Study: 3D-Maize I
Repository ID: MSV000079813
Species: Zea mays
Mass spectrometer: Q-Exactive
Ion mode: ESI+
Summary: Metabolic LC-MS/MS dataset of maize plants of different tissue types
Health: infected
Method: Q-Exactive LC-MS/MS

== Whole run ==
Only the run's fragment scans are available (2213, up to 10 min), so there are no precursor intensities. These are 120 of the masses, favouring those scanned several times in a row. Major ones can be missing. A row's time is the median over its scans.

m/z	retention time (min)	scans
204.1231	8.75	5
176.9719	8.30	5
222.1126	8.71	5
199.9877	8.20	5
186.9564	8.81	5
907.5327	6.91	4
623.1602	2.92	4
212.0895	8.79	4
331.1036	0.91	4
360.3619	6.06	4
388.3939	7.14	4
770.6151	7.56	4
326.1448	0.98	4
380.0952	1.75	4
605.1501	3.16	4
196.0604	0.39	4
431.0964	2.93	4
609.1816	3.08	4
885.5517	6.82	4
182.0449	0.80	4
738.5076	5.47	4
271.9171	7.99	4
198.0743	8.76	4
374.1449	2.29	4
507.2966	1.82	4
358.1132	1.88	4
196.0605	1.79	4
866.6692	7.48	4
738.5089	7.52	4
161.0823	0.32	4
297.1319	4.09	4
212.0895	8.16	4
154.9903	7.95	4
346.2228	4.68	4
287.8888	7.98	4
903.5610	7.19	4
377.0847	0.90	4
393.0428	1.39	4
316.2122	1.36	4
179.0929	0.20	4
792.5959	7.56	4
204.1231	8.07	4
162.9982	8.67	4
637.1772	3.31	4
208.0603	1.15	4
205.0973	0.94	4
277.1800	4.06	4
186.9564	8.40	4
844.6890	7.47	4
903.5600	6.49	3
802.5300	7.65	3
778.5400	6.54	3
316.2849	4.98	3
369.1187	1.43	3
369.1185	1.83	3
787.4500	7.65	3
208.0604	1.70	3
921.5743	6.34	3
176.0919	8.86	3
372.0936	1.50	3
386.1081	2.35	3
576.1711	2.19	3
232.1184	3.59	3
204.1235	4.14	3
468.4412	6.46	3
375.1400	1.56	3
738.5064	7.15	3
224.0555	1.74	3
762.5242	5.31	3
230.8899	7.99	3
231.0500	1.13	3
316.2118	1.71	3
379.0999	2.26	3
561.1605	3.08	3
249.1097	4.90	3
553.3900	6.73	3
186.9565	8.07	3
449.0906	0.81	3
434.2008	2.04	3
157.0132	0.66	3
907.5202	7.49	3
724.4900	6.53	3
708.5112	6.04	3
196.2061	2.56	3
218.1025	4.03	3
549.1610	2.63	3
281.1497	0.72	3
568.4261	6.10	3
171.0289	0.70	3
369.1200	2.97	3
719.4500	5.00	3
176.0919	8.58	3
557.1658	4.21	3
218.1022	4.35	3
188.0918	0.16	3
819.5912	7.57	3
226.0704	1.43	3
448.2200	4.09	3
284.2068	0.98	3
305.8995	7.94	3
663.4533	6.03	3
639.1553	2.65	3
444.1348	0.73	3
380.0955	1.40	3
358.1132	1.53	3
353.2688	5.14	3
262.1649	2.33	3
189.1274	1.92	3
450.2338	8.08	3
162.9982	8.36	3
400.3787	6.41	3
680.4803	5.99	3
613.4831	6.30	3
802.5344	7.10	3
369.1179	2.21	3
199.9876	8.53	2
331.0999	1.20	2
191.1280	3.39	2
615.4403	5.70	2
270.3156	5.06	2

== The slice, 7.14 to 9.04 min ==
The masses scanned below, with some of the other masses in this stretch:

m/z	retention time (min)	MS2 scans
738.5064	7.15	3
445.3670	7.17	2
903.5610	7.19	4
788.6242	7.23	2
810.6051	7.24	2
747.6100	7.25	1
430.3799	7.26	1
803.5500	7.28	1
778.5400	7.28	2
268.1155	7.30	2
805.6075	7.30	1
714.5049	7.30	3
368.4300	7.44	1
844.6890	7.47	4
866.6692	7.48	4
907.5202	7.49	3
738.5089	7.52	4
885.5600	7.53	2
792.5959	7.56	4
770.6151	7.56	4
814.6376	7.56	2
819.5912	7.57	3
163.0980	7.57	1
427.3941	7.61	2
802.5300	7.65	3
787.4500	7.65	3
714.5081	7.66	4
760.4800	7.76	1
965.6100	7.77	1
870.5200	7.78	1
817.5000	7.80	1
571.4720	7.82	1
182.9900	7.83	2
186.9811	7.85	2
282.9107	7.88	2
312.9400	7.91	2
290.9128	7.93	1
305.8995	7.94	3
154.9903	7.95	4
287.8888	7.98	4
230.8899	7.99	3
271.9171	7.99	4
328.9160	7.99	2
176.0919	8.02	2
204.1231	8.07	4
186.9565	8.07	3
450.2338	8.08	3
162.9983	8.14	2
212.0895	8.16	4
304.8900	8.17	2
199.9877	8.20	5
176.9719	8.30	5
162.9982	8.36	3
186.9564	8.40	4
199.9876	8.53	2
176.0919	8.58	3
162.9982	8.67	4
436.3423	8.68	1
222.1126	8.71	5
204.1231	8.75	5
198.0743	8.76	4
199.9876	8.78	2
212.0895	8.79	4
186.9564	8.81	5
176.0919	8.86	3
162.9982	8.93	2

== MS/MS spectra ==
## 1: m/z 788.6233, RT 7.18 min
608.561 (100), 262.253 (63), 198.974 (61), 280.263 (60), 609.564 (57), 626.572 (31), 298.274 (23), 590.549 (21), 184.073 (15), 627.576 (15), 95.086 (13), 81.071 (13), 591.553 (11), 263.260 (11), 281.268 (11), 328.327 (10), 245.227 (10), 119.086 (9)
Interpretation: C44H86NO10+; most likely C44H85NO10 as [M+H]+. No structure assigned. Estimated probability 0.98. Likely class: Fatty Acyls.
Annotated peaks:
81.071: C6H9+
95.086: C7H11+
119.086: C9H11+
245.227: C18H29+
262.253: C18H32N+
280.263: C18H34NO+
298.274: C18H36NO2+
590.549: C38H72NO3+ (loss of C6H14O7)
591.553: C42H71O+
608.561: C38H74NO4+ (loss of C6H12O6)
609.564: C42H73O2+
626.572: C38H76NO5+ (loss of C6H10O5)

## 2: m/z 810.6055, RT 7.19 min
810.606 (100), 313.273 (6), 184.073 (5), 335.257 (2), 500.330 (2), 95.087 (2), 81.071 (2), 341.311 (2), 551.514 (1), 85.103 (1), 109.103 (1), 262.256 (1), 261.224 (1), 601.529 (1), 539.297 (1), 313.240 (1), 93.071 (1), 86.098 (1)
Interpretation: Elutes with scan 1, and together they fit one molecule, C44H85NO10, as [M+H]+ there and [M+Na]+ here. Without that clue: Composition C46H85NO8P+; not identified further. This scan alone may not settle the call.

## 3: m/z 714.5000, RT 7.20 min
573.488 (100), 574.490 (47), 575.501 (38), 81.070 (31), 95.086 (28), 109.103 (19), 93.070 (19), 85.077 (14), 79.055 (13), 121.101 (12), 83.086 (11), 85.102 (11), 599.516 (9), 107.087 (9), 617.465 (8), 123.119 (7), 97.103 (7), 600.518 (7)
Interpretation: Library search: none. No confident formula. Fragments with one fitting formula: 121.101 C9H13+, 95.086 C7H11+, 93.070 C7H9+, 85.102 C6H13+, 85.077 C4H9N2+, 83.086 C6H11+, 81.070 C6H9+, 79.055 C6H7+.

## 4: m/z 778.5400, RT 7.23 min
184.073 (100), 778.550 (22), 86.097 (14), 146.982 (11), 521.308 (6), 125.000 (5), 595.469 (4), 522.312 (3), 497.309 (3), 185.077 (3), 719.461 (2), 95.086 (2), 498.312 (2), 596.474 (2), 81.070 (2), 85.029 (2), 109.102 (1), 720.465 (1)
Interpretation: Composition C42H78NNaO8P+; not identified further. Estimated probability 0.97. Likely class: Glycerophospholipids.
Annotated peaks:
86.097: C5H12N+
146.982: C2H5NaO4P+

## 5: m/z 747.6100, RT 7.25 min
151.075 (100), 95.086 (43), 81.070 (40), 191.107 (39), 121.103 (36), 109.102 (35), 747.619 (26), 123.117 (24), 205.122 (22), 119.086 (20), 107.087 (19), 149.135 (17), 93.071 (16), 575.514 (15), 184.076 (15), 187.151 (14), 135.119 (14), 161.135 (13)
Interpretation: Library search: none. No confident formula. Fragments with one fitting formula: 123.117 C9H15+, 119.086 C9H11+, 109.102 C8H13+, 95.086 C7H11+, 81.070 C6H9+.

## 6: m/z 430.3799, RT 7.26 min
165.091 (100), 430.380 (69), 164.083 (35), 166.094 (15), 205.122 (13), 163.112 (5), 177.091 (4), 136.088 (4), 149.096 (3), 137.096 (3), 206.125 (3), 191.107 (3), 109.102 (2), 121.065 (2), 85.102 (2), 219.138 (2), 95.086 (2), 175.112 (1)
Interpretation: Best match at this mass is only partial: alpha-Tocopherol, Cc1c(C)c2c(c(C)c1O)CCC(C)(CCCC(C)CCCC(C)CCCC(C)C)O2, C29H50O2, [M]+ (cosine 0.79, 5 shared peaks). No confident formula.

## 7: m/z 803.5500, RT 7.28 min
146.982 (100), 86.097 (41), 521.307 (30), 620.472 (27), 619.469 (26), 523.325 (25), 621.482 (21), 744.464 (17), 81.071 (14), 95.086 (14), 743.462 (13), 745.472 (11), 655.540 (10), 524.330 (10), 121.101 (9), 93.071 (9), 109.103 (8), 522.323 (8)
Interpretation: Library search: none. No confident formula. Fragments with one fitting formula: 121.101 C9H13+, 95.086 C7H11+, 86.097 C5H12N+.

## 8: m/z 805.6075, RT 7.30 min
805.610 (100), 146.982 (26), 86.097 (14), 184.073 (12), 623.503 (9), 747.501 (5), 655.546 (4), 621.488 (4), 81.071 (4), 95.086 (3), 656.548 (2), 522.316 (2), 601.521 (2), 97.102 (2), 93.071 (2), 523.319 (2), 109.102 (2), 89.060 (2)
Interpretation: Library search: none. No confident formula. Fragments with one fitting formula: 109.102 C8H13+, 97.102 C7H13+, 95.086 C7H11+, 93.071 C7H9+, 89.060 C4H9O2+, 86.097 C5H12N+, 81.071 C6H9+.

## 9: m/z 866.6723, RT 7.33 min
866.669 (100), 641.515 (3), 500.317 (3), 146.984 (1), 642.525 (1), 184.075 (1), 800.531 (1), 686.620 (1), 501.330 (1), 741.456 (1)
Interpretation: Tentative composition C48H93NNaO10+. This scan alone may not settle the call.

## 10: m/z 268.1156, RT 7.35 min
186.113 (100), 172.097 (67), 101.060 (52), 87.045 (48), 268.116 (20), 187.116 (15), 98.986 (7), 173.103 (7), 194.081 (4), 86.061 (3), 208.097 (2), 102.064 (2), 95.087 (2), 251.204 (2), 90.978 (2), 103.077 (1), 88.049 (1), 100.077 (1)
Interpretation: C11H19NNaO5+; most likely C11H19NO5 as [M+Na]+. No structure assigned. Estimated probability 0.82. Likely class: Carboxylic acids and derivatives. Another ion of the same compound would help confirm this.
Annotated peaks:
87.045: C4H7O2+ (loss of C7H12NNaO3)
101.060: C5H9O2+ (loss of C6H10NNaO3)
172.097: C8H14NO3+ (loss of C3H5NaO2)
186.113: C9H16NO3+ (loss of C2H3NaO2)
194.081: C10H12NO3+
268.116: precursor

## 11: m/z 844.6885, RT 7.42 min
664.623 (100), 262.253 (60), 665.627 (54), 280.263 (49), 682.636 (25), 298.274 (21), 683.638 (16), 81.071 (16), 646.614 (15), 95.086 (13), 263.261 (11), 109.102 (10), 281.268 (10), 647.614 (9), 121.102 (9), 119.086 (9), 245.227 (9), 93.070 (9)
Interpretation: Tentatively the lipid HexCer 42:1;O4 (C48H93NO10, [M+H]+). Estimated probability 0.61.
Annotated peaks:
93.070: C7H9+
95.086: C7H11+
109.102: C8H13+
119.086: C9H11+
121.102: C9H13+
245.227: C18H29+
262.253: C18H32N+
280.263: C18H34NO+
298.274: C18H36NO2+
646.614: C42H80NO3+ (loss of C6H14O7)
647.614: C46H79O+
664.623: C42H82NO4+ (loss of C6H12O6)
665.627: C46H81O2+
682.636: C42H84NO5+ (loss of C6H10O5)
683.638: C46H83O3+

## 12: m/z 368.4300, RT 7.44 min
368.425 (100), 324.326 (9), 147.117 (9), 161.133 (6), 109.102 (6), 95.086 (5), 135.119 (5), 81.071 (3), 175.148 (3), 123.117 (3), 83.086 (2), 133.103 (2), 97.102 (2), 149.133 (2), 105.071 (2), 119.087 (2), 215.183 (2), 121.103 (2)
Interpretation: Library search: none. No confident formula. Fragments with one fitting formula: 161.133 C12H17+, 149.133 C11H17+, 147.117 C11H15+, 123.117 C9H15+, 109.102 C8H13+, 97.102 C7H13+, 95.086 C7H11+, 83.086 C6H11+.

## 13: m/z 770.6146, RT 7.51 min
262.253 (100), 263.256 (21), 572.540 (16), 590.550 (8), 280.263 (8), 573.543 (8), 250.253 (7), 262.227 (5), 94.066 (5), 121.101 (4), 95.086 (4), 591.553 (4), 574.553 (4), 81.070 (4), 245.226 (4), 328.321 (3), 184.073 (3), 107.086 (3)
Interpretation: C44H84NO9+; most likely C44H83NO9 as [M+H]+. No structure assigned. Estimated probability 0.97. Likely class: Sphingolipids.
Annotated peaks:
94.066: C6H8N+
95.086: C7H11+
121.101: C9H13+
250.253: C17H32N+
262.253: C18H32N+
280.263: C18H34NO+
572.540: C38H70NO2+ (loss of C6H14O7)
590.550: C38H72NO3+ (loss of C6H12O6)
591.553: C42H71O+

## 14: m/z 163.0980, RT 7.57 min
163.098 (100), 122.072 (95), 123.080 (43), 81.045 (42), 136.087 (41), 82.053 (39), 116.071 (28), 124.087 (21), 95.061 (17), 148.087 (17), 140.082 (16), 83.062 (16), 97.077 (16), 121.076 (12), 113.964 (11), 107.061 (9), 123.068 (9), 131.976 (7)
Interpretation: Composition C8H11N4+; not identified further. Estimated probability 1.00.
Annotated peaks:
81.045: C4H5N2+ (loss of C4H6N2)
95.061: C5H7N2+ (loss of C3H4N2)
97.077: C5H9N2+ (loss of C3H2N2)
107.061: C6H7N2+ (loss of C2H4N2)
121.076: C7H9N2+ (loss of CH2N2)
122.072: C6H8N3+ (loss of C2H3N)
123.080: C6H9N3+•
124.087: C6H10N3+ (loss of C2HN)
136.087: C7H10N3+ (loss of HCN)
163.098: precursor

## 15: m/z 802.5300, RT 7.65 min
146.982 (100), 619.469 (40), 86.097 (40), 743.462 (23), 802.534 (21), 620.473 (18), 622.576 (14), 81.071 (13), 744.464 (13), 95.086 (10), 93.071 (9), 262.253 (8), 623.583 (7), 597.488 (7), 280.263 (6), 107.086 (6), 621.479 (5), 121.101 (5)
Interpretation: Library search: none. No confident formula. Fragments with one fitting formula: 121.101 C9H13+, 107.086 C8H11+, 95.086 C7H11+, 86.097 C5H12N+.

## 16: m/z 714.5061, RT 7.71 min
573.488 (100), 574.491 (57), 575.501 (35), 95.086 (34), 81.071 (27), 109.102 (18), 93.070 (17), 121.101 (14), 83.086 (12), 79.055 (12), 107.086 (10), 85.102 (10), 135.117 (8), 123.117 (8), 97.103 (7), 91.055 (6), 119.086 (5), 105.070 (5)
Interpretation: [M+H]+ of PE 34:3, C39H72NO8P (rule-based lipid annotation).
Annotated peaks:
79.055: C6H7+
81.071: C6H9+
83.086: C6H11+
85.102: C6H13+
91.055: C7H7+
93.070: C7H9+
95.086: C7H11+
105.070: C8H9+
107.086: C8H11+
109.102: C8H13+
119.086: C9H11+
121.101: C9H13+
123.117: C9H15+
135.117: C10H15+
573.488: C37H65O4+ (loss of C2H8NO4P)
575.501: C37H67O4+ (loss of C2H6NO4P)

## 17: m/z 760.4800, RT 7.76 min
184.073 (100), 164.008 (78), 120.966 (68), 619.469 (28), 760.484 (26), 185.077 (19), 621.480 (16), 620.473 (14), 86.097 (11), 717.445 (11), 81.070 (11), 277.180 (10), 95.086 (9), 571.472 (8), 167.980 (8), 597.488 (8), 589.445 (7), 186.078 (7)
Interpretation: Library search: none. No confident formula. Fragments with one fitting formula: 95.086 C7H11+, 86.097 C5H12N+, 81.070 C6H9+.

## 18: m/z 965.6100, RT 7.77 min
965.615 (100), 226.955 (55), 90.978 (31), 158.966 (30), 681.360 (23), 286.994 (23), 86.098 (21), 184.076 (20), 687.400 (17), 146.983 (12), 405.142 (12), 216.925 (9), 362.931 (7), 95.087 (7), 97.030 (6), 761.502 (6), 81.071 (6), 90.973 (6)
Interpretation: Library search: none. No confident formula. Fragments with one fitting formula: 95.087 C7H11+, 81.071 C6H9+.

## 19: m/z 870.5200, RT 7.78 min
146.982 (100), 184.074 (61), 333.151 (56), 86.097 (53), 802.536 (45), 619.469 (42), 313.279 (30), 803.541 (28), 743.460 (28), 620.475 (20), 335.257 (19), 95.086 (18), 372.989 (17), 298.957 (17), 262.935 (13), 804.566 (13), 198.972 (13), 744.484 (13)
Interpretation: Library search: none. No confident formula. Fragments with one fitting formula: 95.086 C7H11+, 86.097 C5H12N+.

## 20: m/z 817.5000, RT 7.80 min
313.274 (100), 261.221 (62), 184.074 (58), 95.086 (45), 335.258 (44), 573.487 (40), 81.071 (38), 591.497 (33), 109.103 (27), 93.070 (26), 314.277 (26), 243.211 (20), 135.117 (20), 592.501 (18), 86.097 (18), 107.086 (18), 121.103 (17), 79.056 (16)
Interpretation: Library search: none. No confident formula. Fragments with one fitting formula: 135.117 C10H15+, 107.086 C8H11+, 95.086 C7H11+, 93.070 C7H9+, 86.097 C5H12N+, 81.071 C6H9+.

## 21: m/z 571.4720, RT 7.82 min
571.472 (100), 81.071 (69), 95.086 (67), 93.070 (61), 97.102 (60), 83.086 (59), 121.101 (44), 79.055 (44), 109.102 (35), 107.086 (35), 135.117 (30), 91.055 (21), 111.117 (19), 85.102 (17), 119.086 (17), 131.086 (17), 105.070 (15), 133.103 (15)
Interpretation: Tentative composition C37H63O4+.
Annotated peaks:
79.055: C6H7+
81.071: C6H9+
83.086: C6H11+
85.102: C6H13+
91.055: C7H7+
93.070: C7H9+
95.086: C7H11+
97.102: C7H13+
105.070: C8H9+
107.086: C8H11+
109.102: C8H13+
111.117: C8H15+
119.086: C9H11+
121.101: C9H13+
131.086: C10H11+
135.117: C10H15+
571.472: precursor

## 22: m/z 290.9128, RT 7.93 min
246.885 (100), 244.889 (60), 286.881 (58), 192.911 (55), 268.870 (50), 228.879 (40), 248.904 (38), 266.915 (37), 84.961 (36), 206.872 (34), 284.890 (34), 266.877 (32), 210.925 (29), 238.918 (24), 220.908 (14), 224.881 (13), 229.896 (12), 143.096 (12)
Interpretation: Likely inorganic or metal-containing ion. Estimated probability 0.80.

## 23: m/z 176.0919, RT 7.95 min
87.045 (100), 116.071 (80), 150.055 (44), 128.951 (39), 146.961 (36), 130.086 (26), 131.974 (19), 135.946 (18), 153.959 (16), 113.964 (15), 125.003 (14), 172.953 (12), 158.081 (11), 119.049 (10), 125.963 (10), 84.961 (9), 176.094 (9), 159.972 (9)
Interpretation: C7H14NO4+; most likely C7H13NO4 as [M+H]+. No structure assigned. Estimated probability 0.97. Likely class: Carboxylic acids and derivatives.
Annotated peaks:
87.045: C4H7O2+ (loss of C3H7NO2)
116.071: C5H10NO2+ (loss of C2H4O2)
130.086: C6H12NO2+ (loss of CH2O2)
158.081: C7H12NO3+ (loss of H2O)

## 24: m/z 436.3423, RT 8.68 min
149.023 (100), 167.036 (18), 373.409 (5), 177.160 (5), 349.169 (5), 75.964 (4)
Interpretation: Composition C26H46NO4+; not identified further. Estimated probability 0.92. Likely class: Benzene and substituted derivatives.
Candidates for C26H42O4 [M+NH4]+, with the chance of each:
20% Dinonyl phthalate, CCCCCCCCCOC(=O)c1ccccc1C(=O)OCCCCCCCCC
8% 2-octadecoxycarbonylbenzoic acid, CCCCCCCCCCCCCCCCCCOC(=O)c1ccccc1C(=O)O
6% Octyl decyl phthalate, CCCCCCCCCCOC(=O)c1ccccc1C(=O)OCCCCCCCC
6% 2-(16-methylheptadecan-7-yloxycarbonyl)benzoic acid, CCCCCCC(CCCCCCCCC(C)C)OC(=O)c1ccccc1C(=O)O
4% 2-(11-methylheptadecoxycarbonyl)benzoic acid, CCCCCCC(C)CCCCCCCCCCOC(=O)c1ccccc1C(=O)O
56% not listed
Annotated peaks:
149.023: C8H5O3+

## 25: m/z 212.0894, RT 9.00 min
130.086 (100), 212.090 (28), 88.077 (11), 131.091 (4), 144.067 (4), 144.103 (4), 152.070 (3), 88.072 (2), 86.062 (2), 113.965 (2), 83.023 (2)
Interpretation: C8H15NNaO4+; most likely C8H15NO4 as [M+Na]+. No structure assigned. Estimated probability 0.94. Likely class: Carboxylic acids and derivatives.
Candidates for C8H15NO4 [M+Na]+, with the chance of each:
20% CC(=O)OCCN(CCO)C(C)=O (in silico)
4% 2-(2-acetyloxyethylamino)ethyl acetate, CC(=O)OCCNCCOC(C)=O
76% not listed
Annotated peaks:
130.086: C6H12NO2+ (loss of C2H3NaO2)
212.090: precursor

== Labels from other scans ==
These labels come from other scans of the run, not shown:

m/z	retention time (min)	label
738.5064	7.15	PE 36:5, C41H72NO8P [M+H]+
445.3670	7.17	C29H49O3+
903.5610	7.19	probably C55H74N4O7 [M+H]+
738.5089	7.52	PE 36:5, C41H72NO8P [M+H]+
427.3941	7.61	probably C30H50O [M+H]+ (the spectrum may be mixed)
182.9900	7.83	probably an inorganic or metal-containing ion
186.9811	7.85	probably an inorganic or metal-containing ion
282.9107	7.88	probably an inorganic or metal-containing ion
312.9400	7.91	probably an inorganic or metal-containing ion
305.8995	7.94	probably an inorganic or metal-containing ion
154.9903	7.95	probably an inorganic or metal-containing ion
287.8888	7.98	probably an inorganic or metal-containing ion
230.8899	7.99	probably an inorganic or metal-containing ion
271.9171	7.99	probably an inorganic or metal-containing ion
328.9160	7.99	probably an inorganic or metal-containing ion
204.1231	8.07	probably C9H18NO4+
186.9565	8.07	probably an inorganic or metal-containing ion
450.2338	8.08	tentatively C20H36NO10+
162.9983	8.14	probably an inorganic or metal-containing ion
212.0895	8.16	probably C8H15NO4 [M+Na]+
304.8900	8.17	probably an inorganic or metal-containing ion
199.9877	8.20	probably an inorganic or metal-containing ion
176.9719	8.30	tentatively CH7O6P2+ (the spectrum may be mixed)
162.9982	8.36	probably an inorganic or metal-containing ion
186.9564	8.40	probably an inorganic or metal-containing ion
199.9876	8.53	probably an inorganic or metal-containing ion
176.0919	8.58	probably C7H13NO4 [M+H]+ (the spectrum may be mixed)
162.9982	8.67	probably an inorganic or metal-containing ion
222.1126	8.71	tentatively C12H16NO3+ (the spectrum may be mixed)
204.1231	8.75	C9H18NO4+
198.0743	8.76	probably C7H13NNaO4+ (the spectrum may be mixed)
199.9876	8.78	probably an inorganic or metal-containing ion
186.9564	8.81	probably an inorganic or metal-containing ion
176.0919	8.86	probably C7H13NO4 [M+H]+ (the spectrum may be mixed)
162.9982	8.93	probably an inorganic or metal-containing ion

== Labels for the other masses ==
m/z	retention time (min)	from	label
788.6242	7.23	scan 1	probably C44H85NO10 [M+H]+
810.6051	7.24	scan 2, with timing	probably C46H85NO8P+, though it may just be [M+Na]+ of the molecule that gives 788.6242 (C44H85NO10)
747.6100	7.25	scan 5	unassigned
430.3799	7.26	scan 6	unassigned
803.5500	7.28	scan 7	unassigned
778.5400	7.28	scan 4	C42H78NNaO8P+
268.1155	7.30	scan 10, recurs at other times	probably C11H19NO5 [M+Na]+ (perhaps background, or a peak's tail)
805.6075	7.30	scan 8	unassigned
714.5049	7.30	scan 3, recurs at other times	unassigned (perhaps background, or a peak's tail)
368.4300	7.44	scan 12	unassigned
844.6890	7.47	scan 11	tentatively HexCer 42:1;O4, C48H93NO10 [M+H]+
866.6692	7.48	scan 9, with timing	probably [M+Na]+ of the molecule that gives 844.6890 (tentatively HexCer 42:1;O4)
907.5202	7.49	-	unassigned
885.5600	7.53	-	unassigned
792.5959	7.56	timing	probably [M+Na]+ of the molecule that gives 770.6151 (C44H83NO9)
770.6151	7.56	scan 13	probably C44H83NO9 [M+H]+
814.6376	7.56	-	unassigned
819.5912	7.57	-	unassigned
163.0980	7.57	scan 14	C8H11N4+
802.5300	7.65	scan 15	unassigned
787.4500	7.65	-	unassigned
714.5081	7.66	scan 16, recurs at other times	PE 34:3, C39H72NO8P [M+H]+ (perhaps background, or a peak's tail)
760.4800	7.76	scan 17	unassigned
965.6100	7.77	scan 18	unassigned
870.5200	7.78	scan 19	unassigned
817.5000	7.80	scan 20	unassigned
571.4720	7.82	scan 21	tentatively C37H63O4+
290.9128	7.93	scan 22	probably an inorganic or metal-containing ion
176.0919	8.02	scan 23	probably C7H13NO4 [M+H]+
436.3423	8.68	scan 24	C26H46NO4+
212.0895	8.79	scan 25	probably C8H15NO4 [M+Na]+

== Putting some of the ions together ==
- At 7.47 min, 2 masses probably come from one molecule, tentatively HexCer 42:1;O4 (C48H93NO10): 844.6890 [M+H]+ and 866.6692 [M+Na]+.
- At 7.56 min, 2 masses probably come from one molecule, C44H83NO9: 770.6151 [M+H]+ and 792.5959 [M+Na]+.